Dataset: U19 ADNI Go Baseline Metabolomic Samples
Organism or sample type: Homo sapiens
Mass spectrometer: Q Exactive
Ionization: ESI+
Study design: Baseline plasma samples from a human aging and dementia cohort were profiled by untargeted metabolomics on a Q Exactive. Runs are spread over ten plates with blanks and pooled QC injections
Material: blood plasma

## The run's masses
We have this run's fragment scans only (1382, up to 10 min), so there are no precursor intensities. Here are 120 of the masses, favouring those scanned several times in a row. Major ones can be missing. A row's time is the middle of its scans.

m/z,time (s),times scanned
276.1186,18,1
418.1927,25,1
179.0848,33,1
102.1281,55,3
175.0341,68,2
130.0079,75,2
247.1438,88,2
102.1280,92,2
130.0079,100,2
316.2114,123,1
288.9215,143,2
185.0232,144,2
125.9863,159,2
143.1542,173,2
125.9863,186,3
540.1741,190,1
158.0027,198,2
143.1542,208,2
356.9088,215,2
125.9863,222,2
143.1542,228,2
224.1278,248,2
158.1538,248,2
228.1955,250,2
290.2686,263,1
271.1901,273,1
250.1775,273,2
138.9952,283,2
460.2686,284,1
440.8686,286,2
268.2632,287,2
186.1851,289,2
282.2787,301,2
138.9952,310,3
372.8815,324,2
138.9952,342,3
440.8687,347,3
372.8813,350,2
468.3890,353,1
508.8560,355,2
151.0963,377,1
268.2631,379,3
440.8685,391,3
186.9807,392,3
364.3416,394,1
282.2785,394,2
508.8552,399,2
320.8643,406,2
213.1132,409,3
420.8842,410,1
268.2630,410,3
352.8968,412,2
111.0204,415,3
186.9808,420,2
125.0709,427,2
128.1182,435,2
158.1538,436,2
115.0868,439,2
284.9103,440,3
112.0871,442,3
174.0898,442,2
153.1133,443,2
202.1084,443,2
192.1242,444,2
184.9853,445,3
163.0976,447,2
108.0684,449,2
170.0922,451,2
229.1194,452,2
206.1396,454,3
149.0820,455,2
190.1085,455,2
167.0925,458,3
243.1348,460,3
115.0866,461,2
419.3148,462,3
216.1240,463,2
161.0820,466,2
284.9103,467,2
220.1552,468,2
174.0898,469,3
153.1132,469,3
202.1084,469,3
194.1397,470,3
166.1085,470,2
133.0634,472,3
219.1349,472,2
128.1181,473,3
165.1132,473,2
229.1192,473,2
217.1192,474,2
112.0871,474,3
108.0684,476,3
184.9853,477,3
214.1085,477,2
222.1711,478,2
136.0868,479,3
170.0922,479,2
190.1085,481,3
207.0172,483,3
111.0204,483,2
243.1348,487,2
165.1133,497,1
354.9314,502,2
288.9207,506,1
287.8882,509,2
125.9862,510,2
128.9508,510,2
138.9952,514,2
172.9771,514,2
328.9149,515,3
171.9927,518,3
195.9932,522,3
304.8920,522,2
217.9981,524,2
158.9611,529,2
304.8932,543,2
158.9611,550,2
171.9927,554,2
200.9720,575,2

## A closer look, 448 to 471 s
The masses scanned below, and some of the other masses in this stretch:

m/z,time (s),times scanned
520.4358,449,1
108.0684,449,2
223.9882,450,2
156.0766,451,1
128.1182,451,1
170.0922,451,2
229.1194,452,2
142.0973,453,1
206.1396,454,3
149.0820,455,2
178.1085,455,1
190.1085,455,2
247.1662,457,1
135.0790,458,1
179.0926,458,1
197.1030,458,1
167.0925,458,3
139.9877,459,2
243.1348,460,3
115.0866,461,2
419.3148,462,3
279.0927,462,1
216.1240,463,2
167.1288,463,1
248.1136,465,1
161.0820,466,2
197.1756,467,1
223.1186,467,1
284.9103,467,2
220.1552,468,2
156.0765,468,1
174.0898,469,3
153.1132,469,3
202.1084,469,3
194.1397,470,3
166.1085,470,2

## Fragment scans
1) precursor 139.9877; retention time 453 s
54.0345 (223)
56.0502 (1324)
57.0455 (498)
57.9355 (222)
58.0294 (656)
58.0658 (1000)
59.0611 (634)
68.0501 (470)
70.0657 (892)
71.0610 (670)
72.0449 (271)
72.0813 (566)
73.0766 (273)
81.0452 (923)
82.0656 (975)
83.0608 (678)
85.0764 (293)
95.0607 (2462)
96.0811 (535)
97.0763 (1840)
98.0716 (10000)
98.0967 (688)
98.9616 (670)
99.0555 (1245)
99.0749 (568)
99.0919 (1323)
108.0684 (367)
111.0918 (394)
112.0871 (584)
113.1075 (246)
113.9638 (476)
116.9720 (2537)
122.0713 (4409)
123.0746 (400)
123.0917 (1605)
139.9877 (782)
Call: Reads as inorganic or metal-containing ion. A better scan would help confirm this. (p = 0.78)

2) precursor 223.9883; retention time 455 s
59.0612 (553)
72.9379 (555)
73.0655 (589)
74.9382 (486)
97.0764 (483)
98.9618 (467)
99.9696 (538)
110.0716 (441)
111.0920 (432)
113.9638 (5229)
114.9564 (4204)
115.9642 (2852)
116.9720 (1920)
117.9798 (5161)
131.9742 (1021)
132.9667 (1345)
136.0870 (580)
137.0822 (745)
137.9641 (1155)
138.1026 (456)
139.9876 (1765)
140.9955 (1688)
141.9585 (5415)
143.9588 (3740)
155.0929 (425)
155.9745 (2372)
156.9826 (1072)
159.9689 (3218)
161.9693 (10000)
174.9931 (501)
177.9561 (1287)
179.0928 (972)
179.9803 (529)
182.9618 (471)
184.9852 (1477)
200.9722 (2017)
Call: Reads as inorganic or metal-containing ion. (p = 0.80)

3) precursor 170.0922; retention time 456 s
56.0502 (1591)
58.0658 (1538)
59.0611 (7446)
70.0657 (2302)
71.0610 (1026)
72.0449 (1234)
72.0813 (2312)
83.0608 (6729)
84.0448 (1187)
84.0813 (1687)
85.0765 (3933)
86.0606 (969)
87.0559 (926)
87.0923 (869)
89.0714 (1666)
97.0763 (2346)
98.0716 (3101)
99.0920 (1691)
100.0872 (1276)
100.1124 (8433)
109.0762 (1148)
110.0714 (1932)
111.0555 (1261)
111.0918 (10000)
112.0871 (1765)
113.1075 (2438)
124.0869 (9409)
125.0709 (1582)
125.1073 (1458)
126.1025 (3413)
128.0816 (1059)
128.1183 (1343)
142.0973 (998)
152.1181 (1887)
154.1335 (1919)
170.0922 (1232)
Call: C7H12N3O2+; most likely C7H11N3O2 as [M+H]+. No structure assigned. (p = 0.80).
Fragment ions:
- m/z 56.0502 C3H6N+ (C4H6N2O2 lost)
- m/z 58.0658 C3H8N+ (C4H4N2O2 lost)
- m/z 59.0611 C2H7N2+ (C5H5NO2 lost)
- m/z 70.0657 C4H8N+ (C3H4N2O2 lost)
- m/z 71.0610 C3H7N2+ (C4H5NO2 lost)
- m/z 72.0449 C3H6NO+ (C4H6N2O lost)
- m/z 72.0813 C4H10N+ (C3H2N2O2 lost)
- m/z 83.0608 C4H7N2+ (C3H5NO2 lost)
- m/z 84.0448 C4H6NO+ (C3H6N2O lost)
- m/z 84.0813 C5H10N+ (C2H2N2O2 lost)
- m/z 85.0765 C4H9N2+ (C3H3NO2 lost)
- m/z 86.0606 C4H8NO+ (C3H4N2O lost)
- m/z 87.0559 C3H7N2O+ (C4H5NO lost)
- m/z 87.0923 C4H11N2+ (C3HNO2 lost)
- m/z 89.0714 C3H9N2O+ (C4H3NO lost)
- m/z 97.0763 C5H9N2+ (C2H3NO2 lost)
- m/z 98.0716 C4H8N3+ (C3H4O2 lost)
- m/z 99.0920 C5H11N2+ (C2HNO2 lost)
- m/z 100.0872 C4H10N3+ (C3H2O2 lost)
- m/z 109.0762 C6H9N2+ (CH3NO2 lost)
- m/z 110.0714 C5H8N3+ (C2H4O2 lost)
- m/z 111.0555 C5H7N2O+ (C2H5NO lost)
- m/z 111.0918 C6H11N2+ (CHNO2 lost)
- m/z 112.0871 C5H10N3+ (C2H2O2 lost)
- m/z 124.0869 C6H10N3+ (CH2O2 lost)
- m/z 125.0709 C6H9N2O+ (CH3NO lost)
- m/z 126.1025 C6H12N3+ (CO2 lost)
- m/z 128.0816 C5H10N3O+ (C2H2O lost)
- m/z 142.0973 C6H12N3O+ (CO lost)
- m/z 170.0922 precursor
Possible structures (probability):
- 1-Methyl-L-histidine, Cn1cnc(CC(N)C(=O)O)c1 as [M+H]+ (6%)
- 3-methylhistidine, C[n+]1c[nH]cc1CC(N)C(=O)O as [M+H]+ (6%)
- 2-(1H-imidazol-5-ylmethylamino)propanoic acid, CC(NCc1cnc[nH]1)C(=O)O as [M+H]+ (4%)
- other (84%)

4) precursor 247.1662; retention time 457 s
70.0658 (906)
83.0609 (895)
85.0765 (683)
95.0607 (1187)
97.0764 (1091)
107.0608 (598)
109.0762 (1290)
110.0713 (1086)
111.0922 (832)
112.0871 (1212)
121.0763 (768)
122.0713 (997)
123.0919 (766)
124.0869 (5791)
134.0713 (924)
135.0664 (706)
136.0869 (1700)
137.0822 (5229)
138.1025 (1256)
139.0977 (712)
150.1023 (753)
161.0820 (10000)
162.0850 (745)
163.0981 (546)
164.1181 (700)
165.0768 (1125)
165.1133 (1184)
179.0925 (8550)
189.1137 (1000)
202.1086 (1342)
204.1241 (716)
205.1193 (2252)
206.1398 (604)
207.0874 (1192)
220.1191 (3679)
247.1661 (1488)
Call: Best ion formula, uncertain: C12H19N6+. This ion alone may not settle the call. (p = 0.86).
Fragment ions:
- m/z 70.0658 C4H8N+ (C8H11N5 lost)
- m/z 83.0609 C4H7N2+ (C8H12N4 lost)
- m/z 85.0765 C4H9N2+ (C8H10N4 lost)
- m/z 95.0607 C5H7N2+ (C7H12N4 lost)
- m/z 97.0764 C5H9N2+ (C7H10N4 lost)
- m/z 107.0608 C6H7N2+ (C6H12N4 lost)
- m/z 109.0762 C6H9N2+ (C6H10N4 lost)
- m/z 110.0713 C5H8N3+ (C7H11N3 lost)
- m/z 111.0922 C6H11N2+ (C6H8N4 lost)
- m/z 112.0871 C5H10N3+ (C7H9N3 lost)
- m/z 121.0763 C7H9N2+ (C5H10N4 lost)
- m/z 122.0713 C6H8N3+ (C6H11N3 lost)
- m/z 123.0919 C7H11N2+ (C5H8N4 lost)
- m/z 124.0869 C6H10N3+ (C6H9N3 lost)
- m/z 134.0713 C7H8N3+ (C5H11N3 lost)
- m/z 135.0664 C6H7N4+ (C6H12N2 lost)
- m/z 136.0869 C7H10N3+ (C5H9N3 lost)
- m/z 137.0822 C6H9N4+ (C6H10N2 lost)
- m/z 138.1025 C7H12N3+ (C5H7N3 lost)
- m/z 139.0977 C6H11N4+ (C6H8N2 lost)
- m/z 150.1023 C8H12N3+ (C4H7N3 lost)
- m/z 161.0820 C8H9N4+ (C4H10N2 lost)
- m/z 163.0981 C8H11N4+ (C4H8N2 lost)
- m/z 164.1181 C9H14N3+ (C3H5N3 lost)
- m/z 165.1133 C8H13N4+ (C4H6N2 lost)
- m/z 189.1137 C10H13N4+ (C2H6N2 lost)
- m/z 202.1086 C10H12N5+ (C2H7N lost)
- m/z 204.1241 C10H14N5+ (C2H5N lost)
- m/z 205.1193 C9H13N6+ (C3H6 lost)
- m/z 206.1398 C10H16N5+ (C2H3N lost)
- m/z 247.1661 precursor

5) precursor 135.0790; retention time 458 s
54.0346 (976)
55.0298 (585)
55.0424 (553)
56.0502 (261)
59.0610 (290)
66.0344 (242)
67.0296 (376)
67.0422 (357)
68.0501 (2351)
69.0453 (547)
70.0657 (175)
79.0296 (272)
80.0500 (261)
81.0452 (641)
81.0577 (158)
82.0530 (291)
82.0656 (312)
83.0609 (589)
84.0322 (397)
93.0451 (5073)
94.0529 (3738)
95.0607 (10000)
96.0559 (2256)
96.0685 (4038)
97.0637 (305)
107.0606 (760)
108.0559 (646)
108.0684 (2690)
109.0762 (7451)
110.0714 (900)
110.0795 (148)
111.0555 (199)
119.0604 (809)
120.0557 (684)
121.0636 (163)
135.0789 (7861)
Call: Losses from the precursor: HCN to 108.0684. Low-mass fragments fit 120.0557 C6H6N3+, 119.0604 C7H7N2+, 108.0559 C5H6N3+, 107.0606 C6H7N2+, 96.0559 C4H6N3+, 95.0607 C5H7N2+, 93.0451 C5H5N2+, 81.0452 C4H5N2+.

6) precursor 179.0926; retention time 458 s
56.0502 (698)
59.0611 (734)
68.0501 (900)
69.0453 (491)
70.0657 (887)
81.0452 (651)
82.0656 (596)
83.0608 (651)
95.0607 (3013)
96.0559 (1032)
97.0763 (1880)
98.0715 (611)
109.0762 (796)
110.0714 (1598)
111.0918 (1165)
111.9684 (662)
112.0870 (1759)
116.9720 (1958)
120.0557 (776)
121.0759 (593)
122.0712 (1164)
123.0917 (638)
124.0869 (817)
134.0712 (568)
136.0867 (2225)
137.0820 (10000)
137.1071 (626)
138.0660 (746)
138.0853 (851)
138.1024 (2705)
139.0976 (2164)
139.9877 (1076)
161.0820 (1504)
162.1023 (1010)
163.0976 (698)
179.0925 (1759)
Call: C8H11N4O+; most likely C8H10N4O as [M+H]+. No structure assigned. (p = 0.83).
Fragment ions:
- m/z 56.0502 C3H6N+ (C5H5N3O lost)
- m/z 59.0611 C2H7N2+ (C6H4N2O lost)
- m/z 68.0501 C4H6N+ (C4H5N3O lost)
- m/z 69.0453 C3H5N2+ (C5H6N2O lost)
- m/z 70.0657 C4H8N+ (C4H3N3O lost)
- m/z 81.0452 C4H5N2+ (C4H6N2O lost)
- m/z 82.0656 C5H8N+ (C3H3N3O lost)
- m/z 83.0608 C4H7N2+ (C4H4N2O lost)
- m/z 95.0607 C5H7N2+ (C3H4N2O lost)
- m/z 96.0559 C4H6N3+ (C4H5NO lost)
- m/z 97.0763 C5H9N2+ (C3H2N2O lost)
- m/z 98.0715 C4H8N3+ (C4H3NO lost)
- m/z 109.0762 C6H9N2+ (C2H2N2O lost)
- m/z 110.0714 C5H8N3+ (C3H3NO lost)
- m/z 111.0918 C6H11N2+ (C2N2O lost)
- m/z 112.0870 C5H10N3+ (C3HNO lost)
- m/z 120.0557 C6H6N3+ (C2H5NO lost)
- m/z 121.0759 C7H9N2+ (CH2N2O lost)
- m/z 122.0712 C6H8N3+ (C2H3NO lost)
- m/z 123.0917 C7H11N2+ (CN2O lost)
- m/z 124.0869 C6H10N3+ (C2HNO lost)
- m/z 134.0712 C7H8N3+ (CH3NO lost)
- m/z 136.0867 C7H10N3+ (HNCO lost)
- m/z 137.0820 C6H9N4+ (C2H2O lost)
- m/z 138.0660 C6H8N3O+ (C2H3N lost)
- m/z 161.0820 C8H9N4+ (H2O lost)
- m/z 179.0925 precursor

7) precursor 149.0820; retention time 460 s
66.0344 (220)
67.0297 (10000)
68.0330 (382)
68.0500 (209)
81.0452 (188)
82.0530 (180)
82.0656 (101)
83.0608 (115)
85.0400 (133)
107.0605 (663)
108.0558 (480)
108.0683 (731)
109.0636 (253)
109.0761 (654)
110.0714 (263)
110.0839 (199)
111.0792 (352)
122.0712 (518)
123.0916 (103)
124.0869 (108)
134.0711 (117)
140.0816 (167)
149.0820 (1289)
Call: C7H9N4+; most likely C7H8N4 as [M+H]+. No structure assigned. (p = 0.80).
Fragment ions:
- m/z 67.0297 C3H3N2+ (C4H6N2 lost)
- m/z 107.0605 C6H7N2+ (CH2N2 lost)
- m/z 108.0558 C5H6N3+ (C2H3N lost)
- m/z 109.0761 C6H9N2+ (CN2 lost)
- m/z 122.0712 C6H8N3+ (HCN lost)
- m/z 149.0820 precursor
Possible structures for C7H8N4 [M+H]+ (probability):
- (2,6-dimethylpyrimidin-4-yl)cyanamide, Cc1cc(NC#N)nc(C)n1 (23%)
- (4,6-Dimethylpyrimidin-2-yl)cyanamide, Cc1cc(C)nc(NC#N)n1 (14%)
- 5,7-dimethyl-[1,2,4]triazolo[1,5-a]pyrimidine, Cc1cc(C)n2ncnc2n1 (10%)
- other (53%)

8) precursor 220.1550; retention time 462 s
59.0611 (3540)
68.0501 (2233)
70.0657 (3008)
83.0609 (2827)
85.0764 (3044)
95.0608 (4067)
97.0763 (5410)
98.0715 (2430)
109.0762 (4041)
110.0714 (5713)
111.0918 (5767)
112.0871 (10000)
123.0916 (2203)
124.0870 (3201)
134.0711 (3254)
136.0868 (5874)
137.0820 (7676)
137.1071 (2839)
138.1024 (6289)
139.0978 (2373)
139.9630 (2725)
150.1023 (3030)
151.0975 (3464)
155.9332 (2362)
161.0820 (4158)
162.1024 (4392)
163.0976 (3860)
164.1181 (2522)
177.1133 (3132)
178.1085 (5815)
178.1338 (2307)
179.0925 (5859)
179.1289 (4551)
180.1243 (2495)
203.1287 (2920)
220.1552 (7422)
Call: Best ion formula, uncertain: C11H18N5+. (p = 0.52).
Fragment ions:
- m/z 59.0611 C2H7N2+ (C9H11N3 lost)
- m/z 68.0501 C4H6N+ (C7H12N4 lost)
- m/z 70.0657 C4H8N+ (C7H10N4 lost)
- m/z 83.0609 C4H7N2+ (C7H11N3 lost)
- m/z 85.0764 C4H9N2+ (C7H9N3 lost)
- m/z 95.0608 C5H7N2+ (C6H11N3 lost)
- m/z 97.0763 C5H9N2+ (C6H9N3 lost)
- m/z 98.0715 C4H8N3+ (C7H10N2 lost)
- m/z 109.0762 C6H9N2+ (C5H9N3 lost)
- m/z 110.0714 C5H8N3+ (C6H10N2 lost)
- m/z 111.0918 C6H11N2+ (C5H7N3 lost)
- m/z 112.0871 C5H10N3+ (C6H8N2 lost)
- m/z 123.0916 C7H11N2+ (C4H7N3 lost)
- m/z 124.0870 C6H10N3+ (C5H8N2 lost)
- m/z 134.0711 C7H8N3+ (C4H10N2 lost)
- m/z 136.0868 C7H10N3+ (C4H8N2 lost)
- m/z 137.0820 C6H9N4+ (C5H9N lost)
- m/z 137.1071 C8H13N2+ (C3H5N3 lost)
- m/z 138.1024 C7H12N3+ (C4H6N2 lost)
- m/z 139.0978 C6H11N4+ (C5H7N lost)
- m/z 150.1023 C8H12N3+ (C3H6N2 lost)
- m/z 151.0975 C7H11N4+ (C4H7N lost)
- m/z 161.0820 C8H9N4+ (C3H9N lost)
- m/z 162.1024 C9H12N3+ (C2H6N2 lost)
- m/z 163.0976 C8H11N4+ (C3H7N lost)
- m/z 164.1181 C9H14N3+ (C2H4N2 lost)
- m/z 178.1085 C8H12N5+ (C3H6 lost)
- m/z 178.1338 C10H16N3+ (CH2N2 lost)
- m/z 179.1289 C9H15N4+ (C2H3N lost)
- m/z 180.1243 C8H14N5+ (C3H4 lost)
- m/z 203.1287 C11H15N4+ (NH3 lost)
- m/z 220.1552 precursor

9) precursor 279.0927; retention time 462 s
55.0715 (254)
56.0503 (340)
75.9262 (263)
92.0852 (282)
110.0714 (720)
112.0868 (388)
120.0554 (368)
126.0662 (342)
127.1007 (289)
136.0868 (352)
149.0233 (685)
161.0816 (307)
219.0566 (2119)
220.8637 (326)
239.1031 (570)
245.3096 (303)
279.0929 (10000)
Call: The ion is C18H16OP+. A better scan would help confirm this.

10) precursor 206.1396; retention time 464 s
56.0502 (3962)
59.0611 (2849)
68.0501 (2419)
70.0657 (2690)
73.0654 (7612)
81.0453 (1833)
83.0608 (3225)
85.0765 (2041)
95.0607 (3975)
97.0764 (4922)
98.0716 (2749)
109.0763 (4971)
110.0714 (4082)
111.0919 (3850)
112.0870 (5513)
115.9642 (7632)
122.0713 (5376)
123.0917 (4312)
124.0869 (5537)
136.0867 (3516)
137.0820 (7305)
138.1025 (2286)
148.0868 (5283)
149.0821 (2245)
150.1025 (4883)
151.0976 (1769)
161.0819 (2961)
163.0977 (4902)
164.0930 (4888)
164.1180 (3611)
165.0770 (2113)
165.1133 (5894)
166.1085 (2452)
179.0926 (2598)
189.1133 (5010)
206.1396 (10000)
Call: Best ion formula, uncertain: C10H16N5+. (p = 0.68).
Fragment ions:
- m/z 56.0502 C3H6N+ (C7H10N4 lost)
- m/z 59.0611 C2H7N2+ (C8H9N3 lost)
- m/z 68.0501 C4H6N+ (C6H10N4 lost)
- m/z 70.0657 C4H8N+ (C6H8N4 lost)
- m/z 81.0453 C4H5N2+ (C6H11N3 lost)
- m/z 83.0608 C4H7N2+ (C6H9N3 lost)
- m/z 85.0765 C4H9N2+ (C6H7N3 lost)
- m/z 95.0607 C5H7N2+ (C5H9N3 lost)
- m/z 97.0764 C5H9N2+ (C5H7N3 lost)
- m/z 98.0716 C4H8N3+ (C6H8N2 lost)
- m/z 109.0763 C6H9N2+ (C4H7N3 lost)
- m/z 110.0714 C5H8N3+ (C5H8N2 lost)
- m/z 111.0919 C6H11N2+ (C4H5N3 lost)
- m/z 112.0870 C5H10N3+ (C5H6N2 lost)
- m/z 122.0713 C6H8N3+ (C4H8N2 lost)
- m/z 123.0917 C7H11N2+ (C3H5N3 lost)
- m/z 124.0869 C6H10N3+ (C4H6N2 lost)
- m/z 136.0867 C7H10N3+ (C3H6N2 lost)
- m/z 137.0820 C6H9N4+ (C4H7N lost)
- m/z 138.1025 C7H12N3+ (C3H4N2 lost)
- m/z 148.0868 C8H10N3+ (C2H6N2 lost)
- m/z 149.0821 C7H9N4+ (C3H7N lost)
- m/z 150.1025 C8H12N3+ (C2H4N2 lost)
- m/z 151.0976 C7H11N4+ (C3H5N lost)
- m/z 161.0819 C8H9N4+ (C2H7N lost)
- m/z 163.0977 C8H11N4+ (C2H5N lost)
- m/z 164.0930 C7H10N5+ (C3H6 lost)
- m/z 164.1180 C9H14N3+ (CH2N2 lost)
- m/z 165.1133 C8H13N4+ (C2H3N lost)
- m/z 166.1085 C7H12N5+ (C3H4 lost)
- m/z 189.1133 C10H13N4+ (NH3 lost)
- m/z 206.1396 precursor

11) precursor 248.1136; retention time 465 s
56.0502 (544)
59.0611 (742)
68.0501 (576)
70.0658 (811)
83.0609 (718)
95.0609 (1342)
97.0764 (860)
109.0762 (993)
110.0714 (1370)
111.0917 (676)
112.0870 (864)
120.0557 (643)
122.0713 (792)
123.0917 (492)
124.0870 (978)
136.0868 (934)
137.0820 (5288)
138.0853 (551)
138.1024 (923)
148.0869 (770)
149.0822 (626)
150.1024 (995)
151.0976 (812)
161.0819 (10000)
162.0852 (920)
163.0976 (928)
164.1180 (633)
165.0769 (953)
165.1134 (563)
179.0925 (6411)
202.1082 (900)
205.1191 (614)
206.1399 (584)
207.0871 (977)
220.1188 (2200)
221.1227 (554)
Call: Losses from the precursor: CO to 220.1188. Tentative formulas, best first: C11H14N5O2+ 0.58. The first would be C11H13N5O2 as [M+H]+. Under C11H14N5O2+: peaks explained: 220.1188 C10H14N5O+, 207.0871 C9H11N4O2+, 202.1082 C10H12N5+, 179.0925 C8H11N4O+, 165.1134 C8H13N4+, 165.0769 C7H9N4O+, 164.1180 C9H14N3+, 163.0976 C8H11N4+, 161.0819 C8H9N4+, 151.0976 C7H11N4+, 150.1024 C8H12N3+, 149.0822 C7H9N4+, 148.0869 C8H10N3+, 138.1024 C7H12N3+, 137.0820 C6H9N4+, 136.0868 C7H10N3+, 124.0870 C6H10N3+, 123.0917 C7H11N2+, 122.0713 C6H8N3+, 120.0557 C6H6N3+, 112.0870 C5H10N3+, 111.0917 C6H11N2+, 110.0714 C5H8N3+, 109.0762 C6H9N2+, 97.0764 C5H9N2+, 95.0609 C5H7N2+, 83.0609 C4H7N2+, 70.0658 C4H8N+, 68.0501 C4H6N+, 59.0611 C2H7N2+, 56.0502 C3H6N+.

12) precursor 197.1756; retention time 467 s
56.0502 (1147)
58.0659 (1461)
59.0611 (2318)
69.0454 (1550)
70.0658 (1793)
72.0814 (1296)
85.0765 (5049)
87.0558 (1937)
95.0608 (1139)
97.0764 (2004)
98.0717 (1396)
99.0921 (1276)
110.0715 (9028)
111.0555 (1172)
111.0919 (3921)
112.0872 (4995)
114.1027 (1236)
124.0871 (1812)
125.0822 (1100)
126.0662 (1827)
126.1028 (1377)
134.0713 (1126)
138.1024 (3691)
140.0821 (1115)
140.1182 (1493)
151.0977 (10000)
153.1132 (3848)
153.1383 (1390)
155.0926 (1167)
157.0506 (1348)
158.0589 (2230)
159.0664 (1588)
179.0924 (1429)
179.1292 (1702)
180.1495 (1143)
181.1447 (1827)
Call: Best ion formula, uncertain: C10H21N4+. This ion alone may not settle the call. (p = 0.86).
Fragment ions:
- m/z 56.0502 C3H6N+ (C7H15N3 lost)
- m/z 58.0659 C3H8N+ (C7H13N3 lost)
- m/z 59.0611 C2H7N2+ (C8H14N2 lost)
- m/z 69.0454 C3H5N2+ (C7H16N2 lost)
- m/z 70.0658 C4H8N+ (C6H13N3 lost)
- m/z 72.0814 C4H10N+ (C6H11N3 lost)
- m/z 85.0765 C4H9N2+ (C6H12N2 lost)
- m/z 95.0608 C5H7N2+ (C5H14N2 lost)
- m/z 97.0764 C5H9N2+ (C5H12N2 lost)
- m/z 98.0717 C4H8N3+ (C6H13N lost)
- m/z 99.0921 C5H11N2+ (C5H10N2 lost)
- m/z 110.0715 C5H8N3+ (C5H13N lost)
- m/z 111.0919 C6H11N2+ (C4H10N2 lost)
- m/z 112.0872 C5H10N3+ (C5H11N lost)
- m/z 114.1027 C5H12N3+ (C5H9N lost)
- m/z 124.0871 C6H10N3+ (C4H11N lost)
- m/z 125.0822 C5H9N4+ (C5H12 lost)
- m/z 126.1028 C6H12N3+ (C4H9N lost)
- m/z 138.1024 C7H12N3+ (C3H9N lost)
- m/z 140.1182 C7H14N3+ (C3H7N lost)
- m/z 153.1132 C7H13N4+ (C3H8 lost)
- m/z 153.1383 C9H17N2+ (CH4N2 lost)
- m/z 180.1495 C10H18N3+ (NH3 lost)
- m/z 181.1447 C9H17N4+ (CH4 lost)

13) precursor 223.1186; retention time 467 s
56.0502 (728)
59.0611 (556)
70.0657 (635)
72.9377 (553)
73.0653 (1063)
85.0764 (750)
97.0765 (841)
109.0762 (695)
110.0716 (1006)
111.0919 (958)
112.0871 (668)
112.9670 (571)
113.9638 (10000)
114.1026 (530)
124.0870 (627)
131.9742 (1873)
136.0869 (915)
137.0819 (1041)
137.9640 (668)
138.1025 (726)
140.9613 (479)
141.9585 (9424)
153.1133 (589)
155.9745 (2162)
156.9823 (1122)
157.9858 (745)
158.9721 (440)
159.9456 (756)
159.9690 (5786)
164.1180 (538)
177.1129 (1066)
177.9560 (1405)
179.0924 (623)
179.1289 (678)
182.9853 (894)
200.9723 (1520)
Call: Losses from the precursor: CH2O2 to 177.1129. Low-mass fragments fit 164.1180 C9H14N3+, 153.1133 C7H13N4+, 138.1025 C7H12N3+, 137.0819 C6H9N4+, 136.0869 C7H10N3+, 124.0870 C6H10N3+, 114.1026 C5H12N3+, 112.0871 C5H10N3+, 111.0919 C6H11N2+, 110.0716 C5H8N3+, 109.0762 C6H9N2+, 97.0765 C5H9N2+, 85.0764 C4H9N2+.

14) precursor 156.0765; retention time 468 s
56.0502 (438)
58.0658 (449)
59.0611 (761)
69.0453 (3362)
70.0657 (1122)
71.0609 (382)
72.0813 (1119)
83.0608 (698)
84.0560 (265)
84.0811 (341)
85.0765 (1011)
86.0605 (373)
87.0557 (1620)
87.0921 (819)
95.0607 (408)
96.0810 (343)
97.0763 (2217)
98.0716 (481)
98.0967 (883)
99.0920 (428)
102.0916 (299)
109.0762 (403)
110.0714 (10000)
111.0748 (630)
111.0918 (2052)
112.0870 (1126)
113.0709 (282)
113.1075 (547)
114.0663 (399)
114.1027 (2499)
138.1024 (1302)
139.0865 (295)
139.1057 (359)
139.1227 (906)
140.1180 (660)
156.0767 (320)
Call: Tentatively histidine, NC(Cc1c[nH]cn1)C(=O)O (C6H9N3O2, [M+H]+). (p = 0.63).
Fragment ions:
- m/z 56.0502 C3H6N+ (C3H4N2O2 lost)
- m/z 58.0658 C3H8N+ (C3H2N2O2 lost)
- m/z 59.0611 C2H7N2+ (C4H3NO2 lost)
- m/z 69.0453 C3H5N2+ (C3H5NO2 lost)
- m/z 70.0657 C4H8N+ (C2H2N2O2 lost)
- m/z 72.0813 C4H10N+ (C2N2O2 lost)
- m/z 83.0608 C4H7N2+ (C2H3NO2 lost)
- m/z 85.0765 C4H9N2+ (C2HNO2 lost)
- m/z 87.0557 C3H7N2O+ (C3H3NO lost)
- m/z 95.0607 C5H7N2+ (CH3NO2 lost)
- m/z 97.0763 C5H9N2+ (CHNO2 lost)
- m/z 98.0716 C4H8N3+ (C2H2O2 lost)
- m/z 110.0714 C5H8N3+ (CH2O2 lost)
- m/z 112.0870 C5H10N3+ (CO2 lost)
- m/z 156.0767 precursor
Possible structures for C6H9N3O2 [M+H]+ (probability):
- histidine, NC(Cc1c[nH]cn1)C(=O)O (63%)
- other (37%)

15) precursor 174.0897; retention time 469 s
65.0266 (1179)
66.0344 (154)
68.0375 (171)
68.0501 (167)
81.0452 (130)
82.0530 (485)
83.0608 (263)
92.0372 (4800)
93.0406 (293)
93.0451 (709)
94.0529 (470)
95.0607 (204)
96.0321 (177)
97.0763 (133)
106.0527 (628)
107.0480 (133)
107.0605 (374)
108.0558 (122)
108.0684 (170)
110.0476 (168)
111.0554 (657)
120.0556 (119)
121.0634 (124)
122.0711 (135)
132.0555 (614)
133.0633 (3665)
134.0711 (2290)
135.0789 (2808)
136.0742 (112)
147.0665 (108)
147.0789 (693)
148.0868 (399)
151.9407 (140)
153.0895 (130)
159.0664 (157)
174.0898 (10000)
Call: Losses from the precursor: HCN to 147.0789. Low-mass fragments fit 134.0711 C7H8N3+, 132.0555 C7H6N3+, 107.0605 C6H7N2+, 83.0608 C4H7N2+.

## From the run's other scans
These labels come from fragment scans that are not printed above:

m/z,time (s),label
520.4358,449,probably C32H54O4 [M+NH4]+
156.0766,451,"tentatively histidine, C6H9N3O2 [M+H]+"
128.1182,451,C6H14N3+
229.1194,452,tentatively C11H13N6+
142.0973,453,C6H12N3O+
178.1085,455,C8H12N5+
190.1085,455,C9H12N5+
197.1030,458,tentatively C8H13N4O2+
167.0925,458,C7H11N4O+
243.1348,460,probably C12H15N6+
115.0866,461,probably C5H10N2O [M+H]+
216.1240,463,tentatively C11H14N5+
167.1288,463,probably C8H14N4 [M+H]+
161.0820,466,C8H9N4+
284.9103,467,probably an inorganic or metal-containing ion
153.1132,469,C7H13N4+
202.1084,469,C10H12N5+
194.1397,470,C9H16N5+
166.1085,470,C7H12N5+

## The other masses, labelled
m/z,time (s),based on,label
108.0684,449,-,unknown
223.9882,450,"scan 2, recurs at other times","probably an inorganic or metal-containing ion (perhaps background, or a peak's tail)"
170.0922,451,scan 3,probably C7H11N3O2 [M+H]+
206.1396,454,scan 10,tentatively C10H16N5+
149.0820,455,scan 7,probably C7H8N4 [M+H]+
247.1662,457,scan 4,tentatively C12H19N6+
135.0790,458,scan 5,unknown
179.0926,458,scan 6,probably C8H10N4O [M+H]+
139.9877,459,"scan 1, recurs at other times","probably an inorganic or metal-containing ion (perhaps background, or a peak's tail)"
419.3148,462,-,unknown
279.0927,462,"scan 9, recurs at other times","probably C18H16OP+ (perhaps background, or a peak's tail)"
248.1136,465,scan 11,unknown
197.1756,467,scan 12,tentatively C10H21N4+
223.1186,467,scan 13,unknown
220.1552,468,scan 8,tentatively C11H18N5+
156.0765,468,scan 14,"tentatively histidine, C6H9N3O2 [M+H]+"
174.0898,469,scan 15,unknown